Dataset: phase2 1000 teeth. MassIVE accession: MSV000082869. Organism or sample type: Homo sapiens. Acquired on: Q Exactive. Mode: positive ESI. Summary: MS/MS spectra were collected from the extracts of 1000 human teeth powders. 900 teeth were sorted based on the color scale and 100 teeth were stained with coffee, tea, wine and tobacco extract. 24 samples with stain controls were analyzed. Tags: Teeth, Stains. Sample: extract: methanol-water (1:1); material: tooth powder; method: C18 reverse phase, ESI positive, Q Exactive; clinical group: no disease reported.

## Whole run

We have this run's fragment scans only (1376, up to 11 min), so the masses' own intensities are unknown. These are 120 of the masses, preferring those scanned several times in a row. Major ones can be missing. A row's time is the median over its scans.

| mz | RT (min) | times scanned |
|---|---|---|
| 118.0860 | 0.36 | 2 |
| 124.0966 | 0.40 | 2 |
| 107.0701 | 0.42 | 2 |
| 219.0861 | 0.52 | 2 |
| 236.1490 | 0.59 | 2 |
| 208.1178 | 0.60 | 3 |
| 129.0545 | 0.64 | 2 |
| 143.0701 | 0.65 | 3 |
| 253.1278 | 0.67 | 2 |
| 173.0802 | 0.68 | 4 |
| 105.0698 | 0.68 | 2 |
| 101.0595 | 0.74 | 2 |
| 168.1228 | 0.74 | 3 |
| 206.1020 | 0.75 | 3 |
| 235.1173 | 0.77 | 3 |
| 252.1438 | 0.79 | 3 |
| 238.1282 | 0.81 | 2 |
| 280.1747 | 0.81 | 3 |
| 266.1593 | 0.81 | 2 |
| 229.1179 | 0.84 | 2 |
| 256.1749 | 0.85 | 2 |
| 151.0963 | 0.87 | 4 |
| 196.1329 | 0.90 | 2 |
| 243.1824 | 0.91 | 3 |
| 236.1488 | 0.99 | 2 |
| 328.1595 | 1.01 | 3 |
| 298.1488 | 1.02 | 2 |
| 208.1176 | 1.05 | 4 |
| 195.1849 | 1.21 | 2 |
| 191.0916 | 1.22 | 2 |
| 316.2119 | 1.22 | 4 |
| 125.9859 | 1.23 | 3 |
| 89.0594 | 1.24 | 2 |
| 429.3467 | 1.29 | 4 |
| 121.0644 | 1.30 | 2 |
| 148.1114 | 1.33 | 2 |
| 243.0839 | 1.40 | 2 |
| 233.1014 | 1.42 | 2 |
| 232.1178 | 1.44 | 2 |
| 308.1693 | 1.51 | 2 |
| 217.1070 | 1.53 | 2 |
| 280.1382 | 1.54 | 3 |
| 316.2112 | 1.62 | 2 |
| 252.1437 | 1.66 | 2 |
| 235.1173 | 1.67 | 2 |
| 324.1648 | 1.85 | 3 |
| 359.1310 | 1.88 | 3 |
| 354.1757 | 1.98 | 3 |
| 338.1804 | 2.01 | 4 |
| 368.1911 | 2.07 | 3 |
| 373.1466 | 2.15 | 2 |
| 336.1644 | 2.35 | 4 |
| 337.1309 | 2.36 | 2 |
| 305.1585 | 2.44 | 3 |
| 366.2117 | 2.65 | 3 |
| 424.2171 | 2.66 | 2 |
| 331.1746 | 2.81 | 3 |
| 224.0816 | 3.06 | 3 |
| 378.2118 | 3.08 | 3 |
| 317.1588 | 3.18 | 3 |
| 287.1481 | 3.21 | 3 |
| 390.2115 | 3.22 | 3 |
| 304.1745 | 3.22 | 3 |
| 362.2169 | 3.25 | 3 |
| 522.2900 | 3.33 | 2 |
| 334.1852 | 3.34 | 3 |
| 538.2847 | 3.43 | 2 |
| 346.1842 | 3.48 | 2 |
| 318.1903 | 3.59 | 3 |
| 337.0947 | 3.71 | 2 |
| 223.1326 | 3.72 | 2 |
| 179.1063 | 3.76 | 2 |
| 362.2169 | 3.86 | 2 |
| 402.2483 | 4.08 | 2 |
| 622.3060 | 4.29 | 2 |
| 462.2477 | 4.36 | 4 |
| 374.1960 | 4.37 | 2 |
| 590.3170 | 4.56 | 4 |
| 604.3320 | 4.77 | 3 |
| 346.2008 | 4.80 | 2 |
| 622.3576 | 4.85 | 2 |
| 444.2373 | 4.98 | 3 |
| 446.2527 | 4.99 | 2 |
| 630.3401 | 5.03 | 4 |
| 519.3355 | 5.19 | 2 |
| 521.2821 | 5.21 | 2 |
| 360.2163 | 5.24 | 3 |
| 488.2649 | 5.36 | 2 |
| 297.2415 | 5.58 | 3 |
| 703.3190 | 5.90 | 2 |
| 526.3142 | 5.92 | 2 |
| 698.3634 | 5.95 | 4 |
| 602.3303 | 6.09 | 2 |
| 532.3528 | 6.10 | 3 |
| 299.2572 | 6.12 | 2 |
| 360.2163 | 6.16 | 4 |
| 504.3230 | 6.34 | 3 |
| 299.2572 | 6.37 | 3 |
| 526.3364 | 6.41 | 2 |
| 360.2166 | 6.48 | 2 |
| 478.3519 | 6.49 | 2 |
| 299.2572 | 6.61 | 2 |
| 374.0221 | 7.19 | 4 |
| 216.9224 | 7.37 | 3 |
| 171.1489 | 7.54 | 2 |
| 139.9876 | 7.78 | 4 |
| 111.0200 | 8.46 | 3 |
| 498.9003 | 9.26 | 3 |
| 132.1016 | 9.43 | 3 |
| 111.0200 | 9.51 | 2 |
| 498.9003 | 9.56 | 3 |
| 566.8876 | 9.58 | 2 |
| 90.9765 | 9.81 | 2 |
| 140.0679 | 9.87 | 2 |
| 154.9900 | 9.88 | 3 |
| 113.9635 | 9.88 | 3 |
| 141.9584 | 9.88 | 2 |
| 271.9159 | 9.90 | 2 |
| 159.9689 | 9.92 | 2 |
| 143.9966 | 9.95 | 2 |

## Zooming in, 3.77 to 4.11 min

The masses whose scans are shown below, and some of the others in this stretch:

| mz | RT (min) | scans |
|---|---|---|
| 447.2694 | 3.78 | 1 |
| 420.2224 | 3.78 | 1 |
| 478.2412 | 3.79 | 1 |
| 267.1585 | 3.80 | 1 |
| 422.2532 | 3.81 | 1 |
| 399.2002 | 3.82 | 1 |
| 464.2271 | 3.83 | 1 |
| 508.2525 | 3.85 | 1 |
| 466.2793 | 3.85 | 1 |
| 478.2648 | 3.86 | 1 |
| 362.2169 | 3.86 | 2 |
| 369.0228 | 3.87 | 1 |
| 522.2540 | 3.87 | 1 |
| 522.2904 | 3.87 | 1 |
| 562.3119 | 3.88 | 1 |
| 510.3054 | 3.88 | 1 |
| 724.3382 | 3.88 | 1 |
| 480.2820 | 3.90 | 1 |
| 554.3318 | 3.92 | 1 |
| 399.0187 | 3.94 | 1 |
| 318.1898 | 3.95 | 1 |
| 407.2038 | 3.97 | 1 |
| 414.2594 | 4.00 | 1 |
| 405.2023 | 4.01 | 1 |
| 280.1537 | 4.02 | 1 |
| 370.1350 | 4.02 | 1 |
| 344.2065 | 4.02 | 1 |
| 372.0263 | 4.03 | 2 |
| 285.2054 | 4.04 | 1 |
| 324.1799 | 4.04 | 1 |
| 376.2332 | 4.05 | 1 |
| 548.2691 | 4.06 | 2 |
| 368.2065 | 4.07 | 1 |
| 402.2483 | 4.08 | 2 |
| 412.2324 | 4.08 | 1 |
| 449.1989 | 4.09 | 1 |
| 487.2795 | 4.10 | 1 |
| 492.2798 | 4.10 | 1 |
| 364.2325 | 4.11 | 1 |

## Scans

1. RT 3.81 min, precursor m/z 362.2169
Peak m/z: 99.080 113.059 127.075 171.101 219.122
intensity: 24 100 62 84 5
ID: The ion is C17H32NO7+.
Assigned peaks:
- 99.080 = C6H11O+
- 113.059 = C6H9O2+
- 127.075 = C7H11O2+
- 171.101 = C9H15O3+
- 219.122 = C10H19O5+

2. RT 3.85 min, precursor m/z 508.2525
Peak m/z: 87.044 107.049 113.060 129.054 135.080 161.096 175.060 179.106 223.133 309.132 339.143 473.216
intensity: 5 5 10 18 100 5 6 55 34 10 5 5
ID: Likely formula C26H34O9 ([M+NH4]+, ion C26H38NO9+).
Assigned peaks:
- 87.044 = C4H7O2+
- 107.049 = C7H7O+
- 113.060 = C6H9O2+
- 129.054 = C6H9O3+
- 135.080 = C9H11O+
- 161.096 = C11H13O+
- 175.060 = C7H11O5+
- 179.106 = C11H15O2+
- 223.133 = C13H19O3+
- 309.132 = C16H21O6+
- 339.143 = C17H23O7+
- 473.216 = C26H33O8+ (loss of H2O + NH3)

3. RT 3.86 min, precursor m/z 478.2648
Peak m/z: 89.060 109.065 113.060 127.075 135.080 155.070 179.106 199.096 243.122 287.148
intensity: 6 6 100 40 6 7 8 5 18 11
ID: Fragments with one fitting formula: 155.070 C8H11O3+, 135.080 C9H11O+, 127.075 C7H11O2+, 113.060 C6H9O2+, 109.065 C7H9O+, 89.060 C4H9O2+. Ranked ion formulas (unconfirmed): C22H40NO10+ 0.47.

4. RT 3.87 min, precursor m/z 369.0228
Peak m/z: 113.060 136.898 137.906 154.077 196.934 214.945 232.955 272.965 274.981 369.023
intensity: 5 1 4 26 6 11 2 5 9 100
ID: Likely inorganic or metal-containing ion.

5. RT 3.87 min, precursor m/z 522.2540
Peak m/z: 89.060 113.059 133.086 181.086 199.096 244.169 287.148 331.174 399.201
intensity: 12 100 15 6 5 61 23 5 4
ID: Ranked ion formulas (unconfirmed): C23H40NO12+ 0.90. The first would be C23H36O12 as [M+NH4]+. Assuming C23H40NO12+: assigned product ions: 399.201 C20H31O8+, 331.174 C16H27O7+, 287.148 C14H23O6+, 244.169 C16H22NO+, 199.096 C10H15O4+, 181.086 C10H13O3+, 133.086 C6H13O3+, 113.059 C6H9O2+, 89.060 C4H9O2+.

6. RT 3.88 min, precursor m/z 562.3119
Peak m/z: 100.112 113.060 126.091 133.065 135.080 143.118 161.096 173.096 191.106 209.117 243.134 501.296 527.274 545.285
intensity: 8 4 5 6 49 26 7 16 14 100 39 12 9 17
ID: Neutral losses: NH3 to 545.285. Ranked ion formulas (unconfirmed): C29H44N3O8+ 0.50. Assuming C29H44N3O8+: fragment formulas: 545.285 C29H41N2O8+, 527.274 C29H39N2O7+, 501.296 C28H41N2O6+, 243.134 C11H19N2O4+, 209.117 C12H17O3+, 191.106 C12H15O2+, 173.096 C12H13O+, 161.096 C11H13O+, 143.118 C7H15N2O+, 135.080 C9H11O+, 133.065 C9H9O+, 126.091 C7H12NO+, 113.060 C6H9O2+, 100.112 C6H14N+.

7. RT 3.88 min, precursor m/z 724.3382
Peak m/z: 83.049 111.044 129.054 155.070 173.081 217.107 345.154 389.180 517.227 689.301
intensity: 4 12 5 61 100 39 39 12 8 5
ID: Likely formula C32H50O17 ([M+NH4]+, ion C32H54NO17+). Likely class: Carboxylic acids and derivatives.
Assigned peaks:
- 83.049 = C5H7O+
- 111.044 = C6H7O2+
- 129.054 = C6H9O3+
- 155.070 = C8H11O3+
- 173.081 = C8H13O4+
- 217.107 = C10H17O5+
- 345.154 = C16H25O8+
- 389.180 = C18H29O9+
- 517.227 = C24H37O12+
- 689.301 = C32H49O16+ (loss of H2O + NH3)

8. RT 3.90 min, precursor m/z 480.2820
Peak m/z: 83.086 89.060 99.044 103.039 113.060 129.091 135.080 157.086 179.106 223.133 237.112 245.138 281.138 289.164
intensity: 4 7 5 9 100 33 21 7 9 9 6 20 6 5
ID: Fragments with one fitting formula: 157.086 C8H13O3+, 135.080 C9H11O+, 129.091 C7H13O2+, 113.060 C6H9O2+, 103.039 C4H7O3+, 99.044 C5H7O2+, 89.060 C4H9O2+.

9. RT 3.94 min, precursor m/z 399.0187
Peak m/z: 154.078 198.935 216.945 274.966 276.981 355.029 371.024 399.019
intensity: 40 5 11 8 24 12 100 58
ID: Neutral losses: CO to 371.024, CO2 to 355.029.

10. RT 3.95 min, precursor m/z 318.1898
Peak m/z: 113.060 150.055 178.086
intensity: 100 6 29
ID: Tentative composition C15H28NO6+. This scan alone may not settle the call.
Assigned peaks:
- 113.060 = C6H9O2+
- 150.055 = C8H8NO2+

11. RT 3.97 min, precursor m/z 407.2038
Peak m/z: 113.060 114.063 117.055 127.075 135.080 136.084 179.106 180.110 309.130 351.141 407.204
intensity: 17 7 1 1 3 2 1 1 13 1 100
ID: Tentative composition C20H32NaO7+. This ion alone may not settle the call.
Assigned peaks:
- 113.060 = C6H9O2+
- 117.055 = C5H9O3+
- 127.075 = C7H11O2+
- 135.080 = C9H11O+
- 179.106 = C11H15O2+
- 309.130 = C14H22NaO6+ (loss of C6H10O)
- 351.141 = C16H24NaO7+ (loss of C4H8)
- 407.204 = C20H32NaO7+ (precursor)

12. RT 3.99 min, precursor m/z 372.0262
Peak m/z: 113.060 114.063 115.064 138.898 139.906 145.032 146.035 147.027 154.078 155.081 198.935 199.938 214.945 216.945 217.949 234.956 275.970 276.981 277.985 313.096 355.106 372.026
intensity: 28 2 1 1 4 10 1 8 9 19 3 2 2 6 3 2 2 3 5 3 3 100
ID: Likely inorganic or metal-containing ion. This scan alone may not settle the call.

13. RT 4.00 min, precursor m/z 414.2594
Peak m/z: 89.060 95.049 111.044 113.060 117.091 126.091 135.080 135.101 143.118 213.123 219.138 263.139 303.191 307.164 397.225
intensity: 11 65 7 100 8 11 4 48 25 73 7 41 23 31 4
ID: Fragments with one fitting formula: 143.118 C7H15N2O+, 135.101 C6H15O3+, 126.091 C7H12NO+, 117.091 C6H13O2+, 113.060 C6H9O2+, 111.044 C6H7O2+, 95.049 C6H7O+, 89.060 C4H9O2+. Ranked ion formulas (unconfirmed): C20H36N3O6+ 0.17.

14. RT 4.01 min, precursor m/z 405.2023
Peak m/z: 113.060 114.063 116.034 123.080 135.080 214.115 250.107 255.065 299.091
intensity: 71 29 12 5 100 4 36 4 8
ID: Tentative composition C21H34KO5+. This ion alone may not settle the call.
Assigned peaks:
- 113.060 = C6H9O2+
- 123.080 = C8H11O+
- 135.080 = C9H11O+

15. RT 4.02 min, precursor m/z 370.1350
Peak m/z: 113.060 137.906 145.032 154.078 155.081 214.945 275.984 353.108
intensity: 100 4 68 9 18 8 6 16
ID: Neutral losses: NH3 to 353.108. Fragments with one fitting formula: 113.060 C6H9O2+. Ranked ion formulas (unconfirmed): C17H25ClN3O2S+ 0.13.

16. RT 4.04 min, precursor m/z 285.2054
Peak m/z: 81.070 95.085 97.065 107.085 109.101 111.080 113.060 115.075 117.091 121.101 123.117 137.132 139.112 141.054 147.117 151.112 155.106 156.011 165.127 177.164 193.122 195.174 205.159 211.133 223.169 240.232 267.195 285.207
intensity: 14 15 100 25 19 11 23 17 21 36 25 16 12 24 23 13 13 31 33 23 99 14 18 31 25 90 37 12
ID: The ion is C16H29O4+.
Assigned peaks:
- 81.070 = C6H9+
- 95.085 = C7H11+
- 97.065 = C6H9O+
- 107.085 = C8H11+
- 109.101 = C8H13+
- 111.080 = C7H11O+
- 113.060 = C6H9O2+
- 115.075 = C6H11O2+
- 117.091 = C6H13O2+
- 121.101 = C9H13+
- 123.117 = C9H15+
- 137.132 = C10H17+
- 139.112 = C9H15O+
- 141.054 = C7H9O3+
- 147.117 = C11H15+
- 151.112 = C10H15O+
- 155.106 = C9H15O2+
- 165.127 = C11H17O+
- 177.164 = C13H21+
- 195.174 = C13H23O+ (loss of C3H6O3)
- 205.159 = C14H21O+
- 211.133 = C12H19O3+ (loss of C4H10O)
- 223.169 = C14H23O2+ (loss of C2H6O2)
- 267.195 = C16H27O3+ (loss of H2O)
- 285.207 = C16H29O4+ (precursor)

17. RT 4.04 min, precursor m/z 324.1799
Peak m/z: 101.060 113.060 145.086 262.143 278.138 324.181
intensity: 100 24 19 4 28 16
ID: The ion is C17H26NO5+.
Assigned peaks:
- 101.060 = C5H9O2+
- 113.060 = C6H9O2+
- 145.086 = C7H13O3+
- 262.143 = C15H20NO3+ (loss of C2H6O2)
- 278.138 = C15H20NO4+ (loss of C2H6O)
- 324.181 = C17H26NO5+ (precursor)

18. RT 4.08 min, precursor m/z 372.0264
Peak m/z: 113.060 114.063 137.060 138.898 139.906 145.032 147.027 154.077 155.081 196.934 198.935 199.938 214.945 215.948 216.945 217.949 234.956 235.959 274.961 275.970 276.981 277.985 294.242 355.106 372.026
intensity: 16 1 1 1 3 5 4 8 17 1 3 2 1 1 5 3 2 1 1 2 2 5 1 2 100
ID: Likely inorganic or metal-containing ion.

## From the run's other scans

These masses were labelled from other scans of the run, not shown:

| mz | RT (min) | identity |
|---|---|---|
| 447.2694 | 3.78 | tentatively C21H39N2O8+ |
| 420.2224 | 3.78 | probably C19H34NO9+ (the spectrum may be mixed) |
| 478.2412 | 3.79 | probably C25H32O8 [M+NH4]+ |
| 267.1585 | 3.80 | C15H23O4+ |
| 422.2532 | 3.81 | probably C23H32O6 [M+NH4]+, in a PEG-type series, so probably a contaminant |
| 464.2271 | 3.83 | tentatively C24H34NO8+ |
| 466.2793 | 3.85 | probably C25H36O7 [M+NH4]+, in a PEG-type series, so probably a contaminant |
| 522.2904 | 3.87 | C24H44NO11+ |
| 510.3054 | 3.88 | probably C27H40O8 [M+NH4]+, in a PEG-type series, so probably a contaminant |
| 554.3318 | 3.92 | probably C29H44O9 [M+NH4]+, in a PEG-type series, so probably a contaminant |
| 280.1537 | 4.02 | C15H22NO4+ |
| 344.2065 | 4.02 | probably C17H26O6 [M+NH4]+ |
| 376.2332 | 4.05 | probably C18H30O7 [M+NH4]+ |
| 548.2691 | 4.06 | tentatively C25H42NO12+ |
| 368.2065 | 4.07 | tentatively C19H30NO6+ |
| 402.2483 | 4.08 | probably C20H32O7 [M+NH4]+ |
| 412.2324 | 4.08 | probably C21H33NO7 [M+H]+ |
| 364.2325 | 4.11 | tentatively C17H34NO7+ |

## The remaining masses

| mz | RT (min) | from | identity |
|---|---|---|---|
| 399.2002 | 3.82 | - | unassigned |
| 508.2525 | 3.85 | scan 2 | probably C26H34O9 [M+NH4]+ |
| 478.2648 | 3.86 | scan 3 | unassigned |
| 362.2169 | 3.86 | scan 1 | C17H32NO7+ |
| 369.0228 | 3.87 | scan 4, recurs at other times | probably an inorganic or metal-containing ion (perhaps background, or a peak's tail) |
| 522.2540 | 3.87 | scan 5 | unassigned |
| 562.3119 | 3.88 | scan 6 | unassigned |
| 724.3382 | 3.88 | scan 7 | probably C32H50O17 [M+NH4]+ |
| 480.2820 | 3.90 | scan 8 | unassigned |
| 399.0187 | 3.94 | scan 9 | unassigned |
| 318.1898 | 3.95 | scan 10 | tentatively C15H28NO6+ |
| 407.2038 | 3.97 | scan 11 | tentatively C20H32NaO7+ |
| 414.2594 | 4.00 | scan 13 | unassigned |
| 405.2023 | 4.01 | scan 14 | tentatively C21H34KO5+ |
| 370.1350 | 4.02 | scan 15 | unassigned |
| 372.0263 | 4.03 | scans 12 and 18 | probably an inorganic or metal-containing ion |
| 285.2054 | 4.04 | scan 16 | C16H29O4+ |
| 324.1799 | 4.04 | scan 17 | C17H26NO5+ |
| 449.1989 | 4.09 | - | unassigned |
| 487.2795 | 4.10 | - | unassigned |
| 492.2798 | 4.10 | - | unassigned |